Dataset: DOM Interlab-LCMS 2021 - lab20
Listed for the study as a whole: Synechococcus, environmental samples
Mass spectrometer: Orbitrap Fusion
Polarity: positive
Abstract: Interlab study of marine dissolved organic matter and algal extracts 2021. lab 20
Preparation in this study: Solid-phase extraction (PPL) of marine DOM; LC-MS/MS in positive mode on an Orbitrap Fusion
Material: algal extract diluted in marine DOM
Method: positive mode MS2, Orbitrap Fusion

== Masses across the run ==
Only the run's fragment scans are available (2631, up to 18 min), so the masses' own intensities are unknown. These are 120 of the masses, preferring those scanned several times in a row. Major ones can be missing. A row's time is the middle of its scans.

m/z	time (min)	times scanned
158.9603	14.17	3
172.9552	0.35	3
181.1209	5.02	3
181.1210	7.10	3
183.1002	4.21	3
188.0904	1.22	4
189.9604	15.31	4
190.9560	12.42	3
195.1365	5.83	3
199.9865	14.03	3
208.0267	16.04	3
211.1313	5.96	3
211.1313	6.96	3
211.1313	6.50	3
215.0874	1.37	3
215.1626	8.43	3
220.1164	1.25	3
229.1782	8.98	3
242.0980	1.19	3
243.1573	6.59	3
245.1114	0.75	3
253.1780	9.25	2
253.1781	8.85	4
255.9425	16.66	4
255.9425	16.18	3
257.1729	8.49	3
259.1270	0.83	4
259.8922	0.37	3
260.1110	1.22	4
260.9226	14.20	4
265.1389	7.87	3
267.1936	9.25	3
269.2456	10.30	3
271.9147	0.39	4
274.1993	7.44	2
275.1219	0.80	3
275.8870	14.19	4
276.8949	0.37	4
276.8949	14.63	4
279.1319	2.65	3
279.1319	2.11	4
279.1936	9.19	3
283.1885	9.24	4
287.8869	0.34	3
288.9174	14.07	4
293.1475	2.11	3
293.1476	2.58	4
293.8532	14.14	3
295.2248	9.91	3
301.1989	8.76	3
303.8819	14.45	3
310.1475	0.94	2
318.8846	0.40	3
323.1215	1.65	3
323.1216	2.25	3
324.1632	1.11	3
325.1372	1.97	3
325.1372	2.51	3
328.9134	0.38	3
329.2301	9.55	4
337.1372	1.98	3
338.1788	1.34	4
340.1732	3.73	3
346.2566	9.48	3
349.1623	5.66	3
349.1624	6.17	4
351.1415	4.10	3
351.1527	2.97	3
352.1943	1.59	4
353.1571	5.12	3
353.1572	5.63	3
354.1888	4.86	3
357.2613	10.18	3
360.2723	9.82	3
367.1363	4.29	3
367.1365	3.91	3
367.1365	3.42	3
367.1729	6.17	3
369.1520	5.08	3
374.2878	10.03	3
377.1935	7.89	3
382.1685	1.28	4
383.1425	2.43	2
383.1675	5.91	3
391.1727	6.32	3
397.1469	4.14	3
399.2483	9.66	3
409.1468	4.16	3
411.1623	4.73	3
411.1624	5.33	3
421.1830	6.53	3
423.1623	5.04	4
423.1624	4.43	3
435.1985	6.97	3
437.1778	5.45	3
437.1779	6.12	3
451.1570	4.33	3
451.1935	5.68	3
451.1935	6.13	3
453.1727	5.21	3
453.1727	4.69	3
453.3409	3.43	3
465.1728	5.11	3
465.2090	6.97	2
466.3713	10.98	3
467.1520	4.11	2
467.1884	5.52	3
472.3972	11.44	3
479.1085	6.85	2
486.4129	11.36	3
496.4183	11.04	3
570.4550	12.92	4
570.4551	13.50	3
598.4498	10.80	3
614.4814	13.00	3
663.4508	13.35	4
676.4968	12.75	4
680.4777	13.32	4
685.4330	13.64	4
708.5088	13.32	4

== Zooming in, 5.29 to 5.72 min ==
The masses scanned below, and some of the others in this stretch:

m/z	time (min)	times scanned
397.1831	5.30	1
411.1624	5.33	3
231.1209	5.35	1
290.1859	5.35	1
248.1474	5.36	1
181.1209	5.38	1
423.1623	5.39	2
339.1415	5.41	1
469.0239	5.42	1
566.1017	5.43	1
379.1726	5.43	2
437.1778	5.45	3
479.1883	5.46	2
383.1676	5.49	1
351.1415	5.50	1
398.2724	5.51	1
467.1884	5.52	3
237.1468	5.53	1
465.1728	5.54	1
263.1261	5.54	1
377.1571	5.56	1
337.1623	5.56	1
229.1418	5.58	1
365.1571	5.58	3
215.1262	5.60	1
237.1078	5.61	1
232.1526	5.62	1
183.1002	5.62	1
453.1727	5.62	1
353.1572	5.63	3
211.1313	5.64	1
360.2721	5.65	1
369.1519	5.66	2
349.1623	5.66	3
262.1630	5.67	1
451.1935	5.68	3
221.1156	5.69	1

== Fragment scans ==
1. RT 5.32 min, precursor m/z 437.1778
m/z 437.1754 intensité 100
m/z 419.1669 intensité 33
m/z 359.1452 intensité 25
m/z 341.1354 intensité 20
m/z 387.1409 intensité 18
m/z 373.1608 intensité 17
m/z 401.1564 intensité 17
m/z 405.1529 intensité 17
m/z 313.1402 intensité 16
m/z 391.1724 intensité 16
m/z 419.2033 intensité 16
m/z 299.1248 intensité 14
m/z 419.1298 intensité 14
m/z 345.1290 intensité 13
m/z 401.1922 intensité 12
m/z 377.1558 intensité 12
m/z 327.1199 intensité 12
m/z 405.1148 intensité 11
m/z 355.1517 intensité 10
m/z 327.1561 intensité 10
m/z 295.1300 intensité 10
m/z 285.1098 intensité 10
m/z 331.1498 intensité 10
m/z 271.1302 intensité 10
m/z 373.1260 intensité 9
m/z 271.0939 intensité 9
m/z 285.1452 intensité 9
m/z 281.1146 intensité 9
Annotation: Likely formula C22H28O9 ([M+H]+, ion C22H29O9+). (p = 0.89).
Fragment ions:
  m/z 437.1754 precursor
  m/z 419.1669 C22H27O8+ loss of H2O
  m/z 401.1564 C22H25O7+ loss of 2 H2O
  m/z 391.1724 C21H27O7+ loss of CH2O2
  m/z 387.1409 C21H23O7+
  m/z 377.1558 C20H25O7+ loss of C2H4O2
  m/z 373.1608 C21H25O6+ loss of CH2O2 + H2O
  m/z 373.1260 C20H21O7+
  m/z 359.1452 C20H23O6+ loss of C2H6O3
  m/z 355.1517 C21H23O5+
  m/z 345.1290 C19H21O6+ loss of C3H8O3
  m/z 341.1354 C20H21O5+
  m/z 327.1561 C20H23O4+
  m/z 327.1199 C19H19O5+
  m/z 313.1402 C19H21O4+
  m/z 299.1248 C18H19O4+
  m/z 295.1300 C19H19O3+
  m/z 285.1452 C18H21O3+
  m/z 285.1098 C17H17O4+
  m/z 271.1302 C17H19O3+
  m/z 271.0939 C16H15O4+

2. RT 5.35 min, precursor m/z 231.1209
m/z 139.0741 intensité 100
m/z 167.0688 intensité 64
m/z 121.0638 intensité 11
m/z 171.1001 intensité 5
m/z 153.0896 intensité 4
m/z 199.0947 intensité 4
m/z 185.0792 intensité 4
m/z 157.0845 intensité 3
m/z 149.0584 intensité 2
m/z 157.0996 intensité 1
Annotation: Likely formula C11H18O5 ([M+H]+, ion C11H19O5+). (p = 0.98).
Ranked candidates for C11H18O5 [M+H]+:
  dimethyl 4-oxononanedioate, COC(=O)CCCCC(=O)CCC(=O)OC: 0.18
  none of these: 0.82
Fragment ions:
  m/z 171.1001 C9H15O3+ loss of C2H4O2
  m/z 167.0688 C9H11O3+
  m/z 153.0896 C9H13O2+ loss of C2H6O3
  m/z 139.0741 C8H11O2+ loss of C3H8O3
  m/z 121.0638 C8H9O+

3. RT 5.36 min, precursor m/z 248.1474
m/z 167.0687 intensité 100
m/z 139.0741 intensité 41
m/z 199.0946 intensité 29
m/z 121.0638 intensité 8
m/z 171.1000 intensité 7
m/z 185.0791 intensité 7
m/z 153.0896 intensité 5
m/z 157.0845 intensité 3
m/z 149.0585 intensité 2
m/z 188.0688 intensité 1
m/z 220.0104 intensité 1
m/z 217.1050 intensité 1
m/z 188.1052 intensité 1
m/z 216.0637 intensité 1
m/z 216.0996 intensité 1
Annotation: Comes out with scan 2, and the two masses fit one molecule, C11H18O5, as [M+H]+ there and [M+NH4]+ here. That would make the ion C11H22NO5+.
Fragment ions:
  m/z 199.0946 C10H15O4+
  m/z 185.0791 C9H13O4+
  m/z 171.1000 C9H15O3+ loss of C2H7NO2
  m/z 167.0687 C9H11O3+
  m/z 153.0896 C9H13O2+
  m/z 139.0741 C8H11O2+
  m/z 121.0638 C8H9O+

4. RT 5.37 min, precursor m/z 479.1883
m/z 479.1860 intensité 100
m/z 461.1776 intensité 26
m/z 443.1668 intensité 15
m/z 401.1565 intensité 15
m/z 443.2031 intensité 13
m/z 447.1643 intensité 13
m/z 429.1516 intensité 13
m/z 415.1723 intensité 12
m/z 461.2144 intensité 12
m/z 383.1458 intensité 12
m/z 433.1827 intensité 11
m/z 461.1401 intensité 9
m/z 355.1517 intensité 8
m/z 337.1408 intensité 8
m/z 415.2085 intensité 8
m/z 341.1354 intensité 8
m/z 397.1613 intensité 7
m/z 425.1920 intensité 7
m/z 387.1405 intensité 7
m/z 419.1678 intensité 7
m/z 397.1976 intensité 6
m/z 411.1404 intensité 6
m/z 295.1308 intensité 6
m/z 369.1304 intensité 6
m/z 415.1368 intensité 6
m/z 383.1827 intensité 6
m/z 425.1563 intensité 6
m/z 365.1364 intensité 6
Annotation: Likely formula C24H30O10 ([M+H]+, ion C24H31O10+). (p = 0.83).
Fragment ions:
  m/z 479.1860 precursor
  m/z 461.1776 C24H29O9+ loss of H2O
  m/z 443.1668 C24H27O8+ loss of 2 H2O
  m/z 433.1827 C23H29O8+ loss of CH2O2
  m/z 429.1516 C23H25O8+
  m/z 425.1563 C24H25O7+ loss of 3 H2O
  m/z 419.1678 C22H27O8+ loss of C2H4O2
  m/z 415.1723 C23H27O7+ loss of CH2O2 + H2O
  m/z 411.1404 C23H23O7+
  m/z 401.1565 C22H25O7+ loss of C2H6O3
  m/z 397.1613 C23H25O6+
  m/z 387.1405 C21H23O7+ loss of C3H8O3
  m/z 383.1827 C23H27O5+ loss of CH4O5
  m/z 383.1458 C22H23O6+
  m/z 369.1304 C21H21O6+
  m/z 365.1364 C22H21O5+
  m/z 355.1517 C21H23O5+
  m/z 341.1354 C20H21O5+
  m/z 337.1408 C21H21O4+
  m/z 295.1308 C19H19O3+

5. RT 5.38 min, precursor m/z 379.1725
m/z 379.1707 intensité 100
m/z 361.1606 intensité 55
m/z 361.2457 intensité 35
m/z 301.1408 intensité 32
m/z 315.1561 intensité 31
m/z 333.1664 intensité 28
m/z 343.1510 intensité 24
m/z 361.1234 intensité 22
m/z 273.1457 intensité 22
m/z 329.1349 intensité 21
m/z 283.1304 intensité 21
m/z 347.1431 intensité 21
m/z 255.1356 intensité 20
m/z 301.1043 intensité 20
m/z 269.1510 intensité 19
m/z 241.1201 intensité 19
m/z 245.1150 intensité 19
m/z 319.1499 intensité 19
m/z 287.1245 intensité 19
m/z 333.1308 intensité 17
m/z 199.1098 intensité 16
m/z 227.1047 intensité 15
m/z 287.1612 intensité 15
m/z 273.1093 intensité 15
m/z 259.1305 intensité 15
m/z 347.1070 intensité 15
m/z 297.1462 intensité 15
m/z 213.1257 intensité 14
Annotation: Likely formula C20H26O7 ([M+H]+, ion C20H27O7+). (p = 0.93).
Fragment ions:
  m/z 379.1707 precursor
  m/z 361.1606 C20H25O6+ loss of H2O
  m/z 343.1510 C20H23O5+ loss of 2 H2O
  m/z 333.1664 C19H25O5+ loss of CH2O2
  m/z 333.1308 C18H21O6+ loss of C2H6O
  m/z 329.1349 C19H21O5+
  m/z 315.1561 C19H23O4+ loss of CH2O2 + H2O
  m/z 301.1408 C18H21O4+ loss of C2H6O3
  m/z 301.1043 C17H17O5+
  m/z 297.1462 C19H21O3+
  m/z 287.1612 C18H23O3+ loss of C2H4O4
  m/z 287.1245 C17H19O4+ loss of C3H8O3
  m/z 283.1304 C18H19O3+
  m/z 273.1457 C17H21O3+
  m/z 273.1093 C16H17O4+
  m/z 269.1510 C18H21O2+
  m/z 259.1305 C16H19O3+
  m/z 255.1356 C17H19O2+
  m/z 245.1150 C15H17O3+
  m/z 241.1201 C16H17O2+
  m/z 227.1047 C15H15O2+
  m/z 213.1257 C15H17O+
  m/z 199.1098 C14H15O+

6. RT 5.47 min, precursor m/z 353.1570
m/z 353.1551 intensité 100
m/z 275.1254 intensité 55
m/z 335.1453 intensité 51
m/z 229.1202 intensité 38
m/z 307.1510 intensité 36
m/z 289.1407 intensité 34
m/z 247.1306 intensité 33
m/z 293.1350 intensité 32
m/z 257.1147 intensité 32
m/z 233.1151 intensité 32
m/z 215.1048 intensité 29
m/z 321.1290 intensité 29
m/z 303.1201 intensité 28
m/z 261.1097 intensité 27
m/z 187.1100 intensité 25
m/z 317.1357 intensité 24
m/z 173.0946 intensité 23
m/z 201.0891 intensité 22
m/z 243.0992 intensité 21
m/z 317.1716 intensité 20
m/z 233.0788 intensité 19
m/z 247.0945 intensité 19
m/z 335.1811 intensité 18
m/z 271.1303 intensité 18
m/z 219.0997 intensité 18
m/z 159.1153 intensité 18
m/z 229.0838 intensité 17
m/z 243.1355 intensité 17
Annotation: Likely formula C18H24O7 ([M+H]+, ion C18H25O7+). (p = 0.94).
Fragment ions:
  m/z 353.1551 precursor
  m/z 335.1453 C18H23O6+ loss of H2O
  m/z 317.1357 C18H21O5+ loss of 2 H2O
  m/z 307.1510 C17H23O5+ loss of CH2O2
  m/z 303.1201 C17H19O5+
  m/z 293.1350 C16H21O5+ loss of C2H4O2
  m/z 289.1407 C17H21O4+ loss of CH2O2 + H2O
  m/z 275.1254 C16H19O4+ loss of C2H6O3
  m/z 271.1303 C17H19O3+
  m/z 261.1097 C15H17O4+ loss of C3H8O3
  m/z 257.1147 C16H17O3+
  m/z 247.1306 C15H19O3+
  m/z 247.0945 C14H15O4+
  m/z 243.1355 C16H19O2+
  m/z 243.0992 C15H15O3+
  m/z 233.1151 C14H17O3+
  m/z 233.0788 C13H13O4+
  m/z 229.1202 C15H17O2+
  m/z 219.0997 C13H15O3+
  m/z 215.1048 C14H15O2+
  m/z 201.0891 C13H13O2+
  m/z 187.1100 C13H15O+
  m/z 173.0946 C12H13O+
  m/z 159.1153 C12H15+

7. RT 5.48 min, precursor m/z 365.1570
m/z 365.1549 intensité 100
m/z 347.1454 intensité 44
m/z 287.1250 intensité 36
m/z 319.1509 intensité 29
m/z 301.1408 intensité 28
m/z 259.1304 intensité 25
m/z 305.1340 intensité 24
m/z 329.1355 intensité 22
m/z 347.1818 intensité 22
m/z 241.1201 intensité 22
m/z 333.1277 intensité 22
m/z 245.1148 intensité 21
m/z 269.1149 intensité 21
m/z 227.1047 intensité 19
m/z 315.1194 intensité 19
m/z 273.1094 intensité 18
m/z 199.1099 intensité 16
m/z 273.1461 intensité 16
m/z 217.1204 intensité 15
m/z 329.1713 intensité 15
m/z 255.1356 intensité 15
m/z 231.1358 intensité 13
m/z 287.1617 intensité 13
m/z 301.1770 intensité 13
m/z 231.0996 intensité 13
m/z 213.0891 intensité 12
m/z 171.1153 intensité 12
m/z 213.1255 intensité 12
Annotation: Composition C19H25O7+; not identified further. (p = 1.00).
Fragment ions:
  m/z 365.1549 precursor
  m/z 347.1454 C19H23O6+ loss of H2O
  m/z 329.1355 C19H21O5+ loss of 2 H2O
  m/z 319.1509 C18H23O5+ loss of CH2O2
  m/z 315.1194 C18H19O5+
  m/z 301.1408 C18H21O4+ loss of CH2O2 + H2O
  m/z 287.1617 C18H23O3+ loss of CH2O4
  m/z 287.1250 C17H19O4+ loss of C2H6O3
  m/z 273.1461 C17H21O3+ loss of C2H4O4
  m/z 273.1094 C16H17O4+ loss of C3H8O3
  m/z 269.1149 C17H17O3+
  m/z 259.1304 C16H19O3+
  m/z 255.1356 C17H19O2+
  m/z 245.1148 C15H17O3+
  m/z 241.1201 C16H17O2+
  m/z 231.1358 C15H19O2+
  m/z 231.0996 C14H15O3+
  m/z 227.1047 C15H15O2+
  m/z 217.1204 C14H17O2+
  m/z 213.1255 C15H17O+
  m/z 213.0891 C14H13O2+
  m/z 199.1099 C14H15O+
  m/z 171.1153 C13H15+

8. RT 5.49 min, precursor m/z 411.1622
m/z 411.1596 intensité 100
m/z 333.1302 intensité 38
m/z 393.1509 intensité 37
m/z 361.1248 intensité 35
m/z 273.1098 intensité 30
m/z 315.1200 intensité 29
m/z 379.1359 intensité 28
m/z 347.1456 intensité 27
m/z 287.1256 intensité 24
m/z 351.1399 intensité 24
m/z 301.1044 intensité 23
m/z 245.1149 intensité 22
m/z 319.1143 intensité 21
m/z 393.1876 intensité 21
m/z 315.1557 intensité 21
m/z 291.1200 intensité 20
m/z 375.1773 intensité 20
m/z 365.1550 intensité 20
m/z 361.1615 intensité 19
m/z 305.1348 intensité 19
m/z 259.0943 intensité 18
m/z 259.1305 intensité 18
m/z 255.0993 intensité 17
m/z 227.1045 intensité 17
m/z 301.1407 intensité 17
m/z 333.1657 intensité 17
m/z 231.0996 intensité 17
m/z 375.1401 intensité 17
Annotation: Likely formula C20H26O9 ([M+H]+, ion C20H27O9+). (p = 0.95).
Fragment ions:
  m/z 411.1596 precursor
  m/z 393.1509 C20H25O8+ loss of H2O
  m/z 379.1359 C19H23O8+ loss of CH4O
  m/z 375.1401 C20H23O7+ loss of 2 H2O
  m/z 365.1550 C19H25O7+ loss of CH2O2
  m/z 361.1248 C19H21O7+
  m/z 351.1399 C18H23O7+ loss of C2H4O2
  m/z 347.1456 C19H23O6+ loss of CH2O2 + H2O
  m/z 333.1657 C19H25O5+ loss of CH2O4
  m/z 333.1302 C18H21O6+ loss of C2H6O3
  m/z 319.1143 C17H19O6+ loss of C3H8O3
  m/z 315.1557 C19H23O4+ loss of CH4O5
  m/z 315.1200 C18H19O5+
  m/z 305.1348 C17H21O5+
  m/z 301.1407 C18H21O4+
  m/z 301.1044 C17H17O5+
  m/z 291.1200 C16H19O5+
  m/z 287.1256 C17H19O4+
  m/z 273.1098 C16H17O4+
  m/z 259.1305 C16H19O3+
  m/z 259.0943 C15H15O4+
  m/z 245.1149 C15H17O3+
  m/z 231.0996 C14H15O3+
  m/z 227.1045 C15H15O2+

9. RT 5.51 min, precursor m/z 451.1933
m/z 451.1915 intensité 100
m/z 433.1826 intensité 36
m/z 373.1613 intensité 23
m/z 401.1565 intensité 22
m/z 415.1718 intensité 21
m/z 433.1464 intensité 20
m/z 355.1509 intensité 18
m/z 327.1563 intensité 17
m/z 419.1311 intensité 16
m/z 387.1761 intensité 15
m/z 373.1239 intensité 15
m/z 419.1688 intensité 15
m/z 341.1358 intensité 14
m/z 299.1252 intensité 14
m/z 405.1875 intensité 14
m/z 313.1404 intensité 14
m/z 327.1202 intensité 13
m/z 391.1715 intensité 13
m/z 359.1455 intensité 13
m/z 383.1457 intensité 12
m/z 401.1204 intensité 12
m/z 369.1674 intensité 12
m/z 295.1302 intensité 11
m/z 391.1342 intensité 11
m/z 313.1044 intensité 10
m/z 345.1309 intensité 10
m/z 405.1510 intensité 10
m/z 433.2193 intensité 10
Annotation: Likely formula C23H30O9 ([M+H]+, ion C23H31O9+). (p = 0.87).
Fragment ions:
  m/z 451.1915 precursor
  m/z 433.1826 C23H29O8+ loss of H2O
  m/z 415.1718 C23H27O7+ loss of 2 H2O
  m/z 405.1875 C22H29O7+ loss of CH2O2
  m/z 405.1510 C21H25O8+ loss of C2H6O
  m/z 401.1565 C22H25O7+
  m/z 391.1715 C21H27O7+ loss of C2H4O2
  m/z 391.1342 C20H23O8+ loss of C3H8O
  m/z 387.1761 C22H27O6+ loss of CH2O2 + H2O
  m/z 383.1457 C22H23O6+
  m/z 373.1613 C21H25O6+ loss of C2H6O3
  m/z 373.1239 C20H21O7+
  m/z 369.1674 C22H25O5+
  m/z 359.1455 C20H23O6+ loss of C3H8O3
  m/z 355.1509 C21H23O5+
  m/z 345.1309 C19H21O6+
  m/z 341.1358 C20H21O5+
  m/z 327.1563 C20H23O4+
  m/z 313.1404 C19H21O4+
  m/z 299.1252 C18H19O4+

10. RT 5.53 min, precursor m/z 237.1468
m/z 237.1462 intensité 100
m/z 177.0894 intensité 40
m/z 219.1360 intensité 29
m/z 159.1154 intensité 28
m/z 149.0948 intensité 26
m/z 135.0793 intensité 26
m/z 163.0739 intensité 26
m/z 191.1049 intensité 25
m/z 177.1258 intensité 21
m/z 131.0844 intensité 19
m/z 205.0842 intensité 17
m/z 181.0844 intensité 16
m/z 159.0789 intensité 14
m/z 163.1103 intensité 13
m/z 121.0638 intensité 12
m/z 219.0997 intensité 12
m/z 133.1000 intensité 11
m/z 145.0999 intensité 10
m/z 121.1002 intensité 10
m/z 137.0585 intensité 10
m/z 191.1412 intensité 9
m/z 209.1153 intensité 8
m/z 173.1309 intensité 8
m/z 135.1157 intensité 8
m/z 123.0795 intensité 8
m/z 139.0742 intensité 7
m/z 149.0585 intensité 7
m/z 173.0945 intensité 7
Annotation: Likely formula C14H20O3 ([M+H]+, ion C14H21O3+). (p = 0.84).
Fragment ions:
  m/z 237.1462 precursor
  m/z 219.1360 C14H19O2+ loss of H2O
  m/z 209.1153 C12H17O3+ loss of C2H4
  m/z 191.1412 C13H19O+ loss of CH2O2
  m/z 191.1049 C12H15O2+ loss of C2H6O
  m/z 181.0844 C10H13O3+ loss of C4H8
  m/z 177.1258 C12H17O+ loss of C2H4O2
  m/z 177.0894 C11H13O2+ loss of C3H8O
  m/z 173.1309 C13H17+ loss of CH2O2 + H2O
  m/z 173.0945 C12H13O+
  m/z 163.1103 C11H15O+ loss of C3H6O2
  m/z 163.0739 C10H11O2+ loss of C4H10O
  m/z 159.1154 C12H15+ loss of C2H6O3
  m/z 159.0789 C11H11O+
  m/z 149.0948 C10H13O+ loss of C4H8O2
  m/z 149.0585 C9H9O2+ loss of C5H12O
  m/z 145.0999 C11H13+ loss of C3H8O3
  m/z 139.0742 C8H11O2+ loss of C6H10O
  m/z 137.0585 C8H9O2+
  m/z 135.1157 C10H15+
  m/z 135.0793 C9H11O+
  m/z 133.1000 C10H13+
  m/z 131.0844 C10H11+
  m/z 123.0795 C8H11O+
  m/z 121.1002 C9H13+
  m/z 121.0638 C8H9O+

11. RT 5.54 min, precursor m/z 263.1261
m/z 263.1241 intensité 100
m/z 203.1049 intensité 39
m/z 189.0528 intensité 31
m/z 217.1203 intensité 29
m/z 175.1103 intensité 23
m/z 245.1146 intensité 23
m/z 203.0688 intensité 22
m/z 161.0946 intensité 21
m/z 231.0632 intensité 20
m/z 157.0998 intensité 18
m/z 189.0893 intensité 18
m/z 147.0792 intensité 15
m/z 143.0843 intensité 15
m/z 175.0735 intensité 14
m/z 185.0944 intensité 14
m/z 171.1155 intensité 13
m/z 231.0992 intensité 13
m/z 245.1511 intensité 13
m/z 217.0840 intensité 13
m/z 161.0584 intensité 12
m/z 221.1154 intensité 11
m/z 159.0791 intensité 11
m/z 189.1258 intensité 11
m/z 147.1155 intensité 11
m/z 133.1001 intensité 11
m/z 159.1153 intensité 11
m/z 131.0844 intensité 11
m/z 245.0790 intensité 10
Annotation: Composition C15H19O4+; not identified further. (p = 1.00).
Fragment ions:
  m/z 263.1241 precursor
  m/z 245.1146 C15H17O3+ loss of H2O
  m/z 231.0992 C14H15O3+ loss of CH4O
  m/z 221.1154 C13H17O3+ loss of C2H2O
  m/z 217.1203 C14H17O2+ loss of CH2O2
  m/z 217.0840 C13H13O3+ loss of C2H6O
  m/z 203.1049 C13H15O2+ loss of C2H4O2
  m/z 203.0688 C12H11O3+ loss of C3H8O
  m/z 189.1258 C13H17O+ loss of C2H2O3
  m/z 189.0893 C12H13O2+ loss of C3H6O2
  m/z 189.0528 C11H9O3+ loss of C4H10O
  m/z 185.0944 C13H13O+ loss of C2H6O3
  m/z 175.1103 C12H15O+ loss of C3H4O3
  m/z 175.0735 C11H11O2+ loss of C4H8O2
  m/z 171.1155 C13H15+ loss of C2H4O4
  m/z 161.0946 C11H13O+
  m/z 161.0584 C10H9O2+
  m/z 159.1153 C12H15+
  m/z 159.0791 C11H11O+
  m/z 157.0998 C12H13+
  m/z 147.1155 C11H15+
  m/z 147.0792 C10H11O+
  m/z 143.0843 C11H11+
  m/z 133.1001 C10H13+
  m/z 131.0844 C10H11+

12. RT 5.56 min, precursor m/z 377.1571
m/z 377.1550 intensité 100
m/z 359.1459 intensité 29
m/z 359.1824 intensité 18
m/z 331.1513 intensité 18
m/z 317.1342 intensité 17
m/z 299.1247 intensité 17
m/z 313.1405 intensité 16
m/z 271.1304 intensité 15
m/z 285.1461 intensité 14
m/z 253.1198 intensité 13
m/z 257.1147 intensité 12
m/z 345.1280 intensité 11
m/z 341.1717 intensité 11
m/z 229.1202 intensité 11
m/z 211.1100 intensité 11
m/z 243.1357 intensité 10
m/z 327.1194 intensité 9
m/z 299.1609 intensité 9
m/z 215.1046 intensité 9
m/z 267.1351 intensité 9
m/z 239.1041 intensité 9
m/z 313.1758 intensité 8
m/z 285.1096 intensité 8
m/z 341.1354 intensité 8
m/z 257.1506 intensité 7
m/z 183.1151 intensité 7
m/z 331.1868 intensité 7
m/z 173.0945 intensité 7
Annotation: Composition C20H25O7+; not identified further. (p = 0.99).
Fragment ions:
  m/z 377.1550 precursor
  m/z 359.1459 C20H23O6+ loss of H2O
  m/z 341.1354 C20H21O5+ loss of 2 H2O
  m/z 331.1513 C19H23O5+ loss of CH2O2
  m/z 327.1194 C19H19O5+
  m/z 313.1405 C19H21O4+ loss of CH2O2 + H2O
  m/z 299.1609 C19H23O3+ loss of CH2O4
  m/z 299.1247 C18H19O4+ loss of C2H6O3
  m/z 285.1461 C18H21O3+ loss of C2H4O4
  m/z 285.1096 C17H17O4+ loss of C3H8O3
  m/z 271.1304 C17H19O3+
  m/z 267.1351 C18H19O2+
  m/z 257.1506 C17H21O2+
  m/z 257.1147 C16H17O3+
  m/z 253.1198 C17H17O2+
  m/z 243.1357 C16H19O2+
  m/z 239.1041 C16H15O2+
  m/z 229.1202 C15H17O2+
  m/z 215.1046 C14H15O2+
  m/z 211.1100 C15H15O+
  m/z 183.1151 C14H15+
  m/z 173.0945 C12H13O+

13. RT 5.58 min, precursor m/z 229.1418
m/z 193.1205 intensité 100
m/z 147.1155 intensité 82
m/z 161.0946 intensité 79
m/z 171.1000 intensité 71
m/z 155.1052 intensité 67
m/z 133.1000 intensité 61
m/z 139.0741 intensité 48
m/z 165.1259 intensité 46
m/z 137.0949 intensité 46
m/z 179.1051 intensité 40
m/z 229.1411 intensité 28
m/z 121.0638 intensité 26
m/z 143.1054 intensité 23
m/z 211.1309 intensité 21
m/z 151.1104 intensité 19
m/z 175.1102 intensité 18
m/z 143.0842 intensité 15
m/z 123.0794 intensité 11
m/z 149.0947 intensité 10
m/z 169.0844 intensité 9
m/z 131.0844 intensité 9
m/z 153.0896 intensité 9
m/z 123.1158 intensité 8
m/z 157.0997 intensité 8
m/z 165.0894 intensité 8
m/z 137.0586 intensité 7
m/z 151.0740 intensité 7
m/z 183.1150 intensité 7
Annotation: Likely formula C12H20O4 ([M+H]+, ion C12H21O4+). (p = 0.92).
Fragment ions:
  m/z 229.1411 precursor
  m/z 211.1309 C12H19O3+ loss of H2O
  m/z 193.1205 C12H17O2+ loss of 2 H2O
  m/z 179.1051 C11H15O2+
  m/z 175.1102 C12H15O+ loss of 3 H2O
  m/z 171.1000 C9H15O3+ loss of C3H6O
  m/z 169.0844 C9H13O3+ loss of C3H8O
  m/z 165.1259 C11H17O+ loss of CH2O2 + H2O
  m/z 165.0894 C10H13O2+
  m/z 161.0946 C11H13O+
  m/z 157.0997 C12H13+
  m/z 155.1052 C9H15O2+ loss of C3H6O2
  m/z 153.0896 C9H13O2+ loss of C3H8O2
  m/z 151.1104 C10H15O+ loss of C2H6O3
  m/z 151.0740 C9H11O2+
  m/z 149.0947 C10H13O+
  m/z 147.1155 C11H15+
  m/z 143.1054 C8H15O2+ loss of C4H6O2
  m/z 143.0842 C11H11+
  m/z 139.0741 C8H11O2+ loss of C4H10O2
  m/z 137.0949 C9H13O+ loss of C3H8O3
  m/z 133.1000 C10H13+
  m/z 131.0844 C10H11+
  m/z 123.1158 C9H15+
  m/z 123.0794 C8H11O+
  m/z 121.0638 C8H9O+

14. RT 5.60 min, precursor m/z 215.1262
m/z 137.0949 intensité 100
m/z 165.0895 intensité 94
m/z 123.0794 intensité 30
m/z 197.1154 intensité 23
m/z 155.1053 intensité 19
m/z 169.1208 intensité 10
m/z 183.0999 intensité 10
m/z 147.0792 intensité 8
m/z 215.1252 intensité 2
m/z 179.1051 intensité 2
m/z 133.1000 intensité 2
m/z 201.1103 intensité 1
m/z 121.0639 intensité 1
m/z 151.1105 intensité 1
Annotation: Likely formula C11H18O4 ([M+H]+, ion C11H19O4+). (p = 0.98).
Fragment ions:
  m/z 215.1252 precursor
  m/z 197.1154 C11H17O3+ loss of H2O
  m/z 183.0999 C10H15O3+ loss of CH4O
  m/z 169.1208 C10H17O2+ loss of CH2O2
  m/z 165.0895 C10H13O2+
  m/z 155.1053 C9H15O2+ loss of C2H4O2
  m/z 147.0792 C10H11O+
  m/z 137.0949 C9H13O+ loss of C2H6O3
  m/z 123.0794 C8H11O+ loss of C3H8O3

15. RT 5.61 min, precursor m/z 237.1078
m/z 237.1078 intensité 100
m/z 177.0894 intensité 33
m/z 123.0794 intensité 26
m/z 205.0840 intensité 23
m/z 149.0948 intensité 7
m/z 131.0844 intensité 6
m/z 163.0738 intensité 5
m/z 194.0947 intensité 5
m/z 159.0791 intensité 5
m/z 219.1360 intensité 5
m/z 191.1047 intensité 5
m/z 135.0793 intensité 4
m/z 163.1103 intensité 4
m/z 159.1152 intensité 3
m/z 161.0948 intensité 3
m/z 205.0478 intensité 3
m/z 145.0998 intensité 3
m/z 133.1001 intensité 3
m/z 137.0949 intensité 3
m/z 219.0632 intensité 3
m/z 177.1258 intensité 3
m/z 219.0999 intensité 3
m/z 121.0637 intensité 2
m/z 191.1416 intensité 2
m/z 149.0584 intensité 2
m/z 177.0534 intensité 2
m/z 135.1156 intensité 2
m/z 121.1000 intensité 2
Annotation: Comes out with scan 14, and the two masses fit one molecule, C11H18O4, as [M+H]+ there and [M+Na]+ here. So this ion is probably C11H18NaO4+.
Fragment ions:
  m/z 237.1078 precursor
  m/z 177.0894 C11H13O2+
  m/z 163.1103 C11H15O+
  m/z 163.0738 C10H11O2+
  m/z 161.0948 C11H13O+
  m/z 159.0791 C11H11O+
  m/z 149.0948 C10H13O+
  m/z 149.0584 C9H9O2+
  m/z 145.0998 C11H13+
  m/z 137.0949 C9H13O+
  m/z 135.1156 C10H15+
  m/z 135.0793 C9H11O+
  m/z 133.1001 C10H13+
  m/z 131.0844 C10H11+
  m/z 123.0794 C8H11O+
  m/z 121.1000 C9H13+
  m/z 121.0637 C8H9O+

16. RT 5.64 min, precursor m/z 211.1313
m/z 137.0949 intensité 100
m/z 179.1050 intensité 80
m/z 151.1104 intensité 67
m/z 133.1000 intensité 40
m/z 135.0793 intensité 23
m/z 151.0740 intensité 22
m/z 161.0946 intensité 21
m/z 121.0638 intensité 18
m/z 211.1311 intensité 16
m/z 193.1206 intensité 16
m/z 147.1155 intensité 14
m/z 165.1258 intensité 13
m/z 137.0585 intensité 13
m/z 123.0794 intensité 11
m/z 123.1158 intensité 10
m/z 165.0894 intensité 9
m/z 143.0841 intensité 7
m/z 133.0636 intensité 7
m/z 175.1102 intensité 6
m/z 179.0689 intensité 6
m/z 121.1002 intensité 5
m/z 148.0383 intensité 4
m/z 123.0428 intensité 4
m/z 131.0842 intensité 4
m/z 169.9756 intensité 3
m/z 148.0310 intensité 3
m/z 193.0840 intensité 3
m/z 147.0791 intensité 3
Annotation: Composition C12H19O3+; not identified further. (p = 1.00).
Fragment ions:
  m/z 211.1311 precursor
  m/z 193.1206 C12H17O2+ loss of H2O
  m/z 179.1050 C11H15O2+ loss of CH4O
  m/z 175.1102 C12H15O+ loss of 2 H2O
  m/z 165.1258 C11H17O+ loss of CH2O2
  m/z 165.0894 C10H13O2+ loss of C2H6O
  m/z 161.0946 C11H13O+
  m/z 151.1104 C10H15O+ loss of C2H4O2
  m/z 151.0740 C9H11O2+ loss of C3H8O
  m/z 147.1155 C11H15+ loss of CH2O2 + H2O
  m/z 143.0841 C11H11+
  m/z 137.0949 C9H13O+ loss of C3H6O2
  m/z 137.0585 C8H9O2+ loss of C4H10O
  m/z 135.0793 C9H11O+ loss of C3H8O2
  m/z 133.1000 C10H13+ loss of C2H6O3
  m/z 133.0636 C9H9O+
  m/z 123.1158 C9H15+ loss of C3H4O3
  m/z 123.0794 C8H11O+ loss of C4H8O2
  m/z 121.1002 C9H13+ loss of C3H6O3
  m/z 121.0638 C8H9O+ loss of C4H10O2

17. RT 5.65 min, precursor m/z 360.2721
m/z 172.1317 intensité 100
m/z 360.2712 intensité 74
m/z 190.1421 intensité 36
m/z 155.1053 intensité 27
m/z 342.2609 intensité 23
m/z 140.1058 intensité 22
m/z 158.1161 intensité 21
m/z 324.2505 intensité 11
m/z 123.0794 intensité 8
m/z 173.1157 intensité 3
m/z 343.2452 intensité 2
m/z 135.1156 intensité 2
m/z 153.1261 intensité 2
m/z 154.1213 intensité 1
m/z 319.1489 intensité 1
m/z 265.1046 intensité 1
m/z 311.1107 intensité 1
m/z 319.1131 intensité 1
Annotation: Likely formula C19H37NO5 ([M+H]+, ion C19H38NO5+). (p = 0.95).
Fragment ions:
  m/z 360.2712 precursor
  m/z 342.2609 C19H36NO4+ loss of H2O
  m/z 324.2505 C19H34NO3+ loss of 2 H2O
  m/z 190.1421 C9H20NO3+
  m/z 172.1317 C9H18NO2+
  m/z 158.1161 C8H16NO2+
  m/z 155.1053 C9H15O2+
  m/z 140.1058 C8H14NO+
  m/z 123.0794 C8H11O+

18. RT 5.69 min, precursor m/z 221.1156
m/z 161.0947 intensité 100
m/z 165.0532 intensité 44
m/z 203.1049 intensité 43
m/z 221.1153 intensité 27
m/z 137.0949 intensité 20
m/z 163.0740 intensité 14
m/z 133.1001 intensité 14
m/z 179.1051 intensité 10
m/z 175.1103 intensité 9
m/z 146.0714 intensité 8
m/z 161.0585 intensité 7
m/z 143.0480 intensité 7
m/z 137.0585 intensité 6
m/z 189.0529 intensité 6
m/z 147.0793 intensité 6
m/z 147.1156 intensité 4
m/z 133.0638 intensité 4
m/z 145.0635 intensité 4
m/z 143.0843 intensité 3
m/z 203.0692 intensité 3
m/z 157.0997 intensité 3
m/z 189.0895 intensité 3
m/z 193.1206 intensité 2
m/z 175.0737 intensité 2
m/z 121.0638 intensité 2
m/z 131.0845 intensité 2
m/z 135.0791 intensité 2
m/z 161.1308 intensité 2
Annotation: Composition C13H17O3+; not identified further. (p = 1.00).
Fragment ions:
  m/z 221.1153 precursor
  m/z 203.1049 C13H15O2+ loss of H2O
  m/z 179.1051 C11H15O2+ loss of C2H2O
  m/z 175.1103 C12H15O+ loss of CH2O2
  m/z 165.0532 C9H9O3+ loss of C4H8
  m/z 163.0740 C10H11O2+ loss of C3H6O
  m/z 161.0947 C11H13O+ loss of C2H4O2
  m/z 161.0585 C10H9O2+ loss of C3H8O
  m/z 147.0793 C10H11O+ loss of C3H6O2
  m/z 143.0480 C10H7O+
  m/z 137.0949 C9H13O+ loss of C4H4O2
  m/z 137.0585 C8H9O2+ loss of C5H8O
  m/z 133.1001 C10H13+ loss of C3H4O3

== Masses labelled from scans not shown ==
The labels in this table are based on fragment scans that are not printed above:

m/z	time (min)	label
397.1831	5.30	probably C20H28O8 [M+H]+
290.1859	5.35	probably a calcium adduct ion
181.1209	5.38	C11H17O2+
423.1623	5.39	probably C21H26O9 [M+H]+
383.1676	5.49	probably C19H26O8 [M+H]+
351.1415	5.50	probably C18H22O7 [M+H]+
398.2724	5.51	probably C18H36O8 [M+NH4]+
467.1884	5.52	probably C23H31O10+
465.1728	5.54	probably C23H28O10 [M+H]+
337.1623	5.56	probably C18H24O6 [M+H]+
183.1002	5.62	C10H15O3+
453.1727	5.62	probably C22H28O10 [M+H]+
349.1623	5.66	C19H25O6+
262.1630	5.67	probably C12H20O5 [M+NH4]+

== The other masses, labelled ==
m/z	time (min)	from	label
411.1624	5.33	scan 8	probably C20H26O9 [M+H]+
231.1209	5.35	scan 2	probably C11H18O5 [M+H]+
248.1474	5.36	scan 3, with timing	probably [M+NH4]+ of the molecule that gives 231.1209 (C11H18O5)
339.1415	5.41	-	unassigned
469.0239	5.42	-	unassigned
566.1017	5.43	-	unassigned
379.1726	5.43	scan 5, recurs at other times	probably C20H26O7 [M+H]+ (perhaps background, or a peak's tail)
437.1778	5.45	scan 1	probably C22H28O9 [M+H]+
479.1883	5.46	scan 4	probably C24H30O10 [M+H]+
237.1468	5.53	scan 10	probably C14H20O3 [M+H]+
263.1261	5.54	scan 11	C15H19O4+
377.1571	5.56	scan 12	C20H25O7+
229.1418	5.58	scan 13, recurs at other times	probably C12H20O4 [M+H]+ (perhaps background, or a peak's tail)
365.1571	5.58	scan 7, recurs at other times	C19H25O7+ (perhaps background, or a peak's tail)
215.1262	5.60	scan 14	probably C11H18O4 [M+H]+
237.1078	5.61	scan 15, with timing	probably [M+Na]+ of the molecule that gives 215.1262 (C11H18O4)
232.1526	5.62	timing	probably [M+NH4]+ of the molecule that gives 215.1262 (C11H18O4)
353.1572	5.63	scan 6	probably C18H24O7 [M+H]+
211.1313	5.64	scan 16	C12H19O3+
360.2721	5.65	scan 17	probably C19H37NO5 [M+H]+
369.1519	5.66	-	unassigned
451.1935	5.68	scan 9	probably C23H30O9 [M+H]+
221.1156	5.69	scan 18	C13H17O3+

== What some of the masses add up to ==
- At 5.35 min, 2 masses probably come from one molecule, C11H18O5: 231.1209 [M+H]+ and 248.1474 [M+NH4]+.
- At 5.60 min, 3 masses probably come from one molecule, C11H18O4: 215.1262 [M+H]+, 237.1078 [M+Na]+ and 232.1526 [M+NH4]+.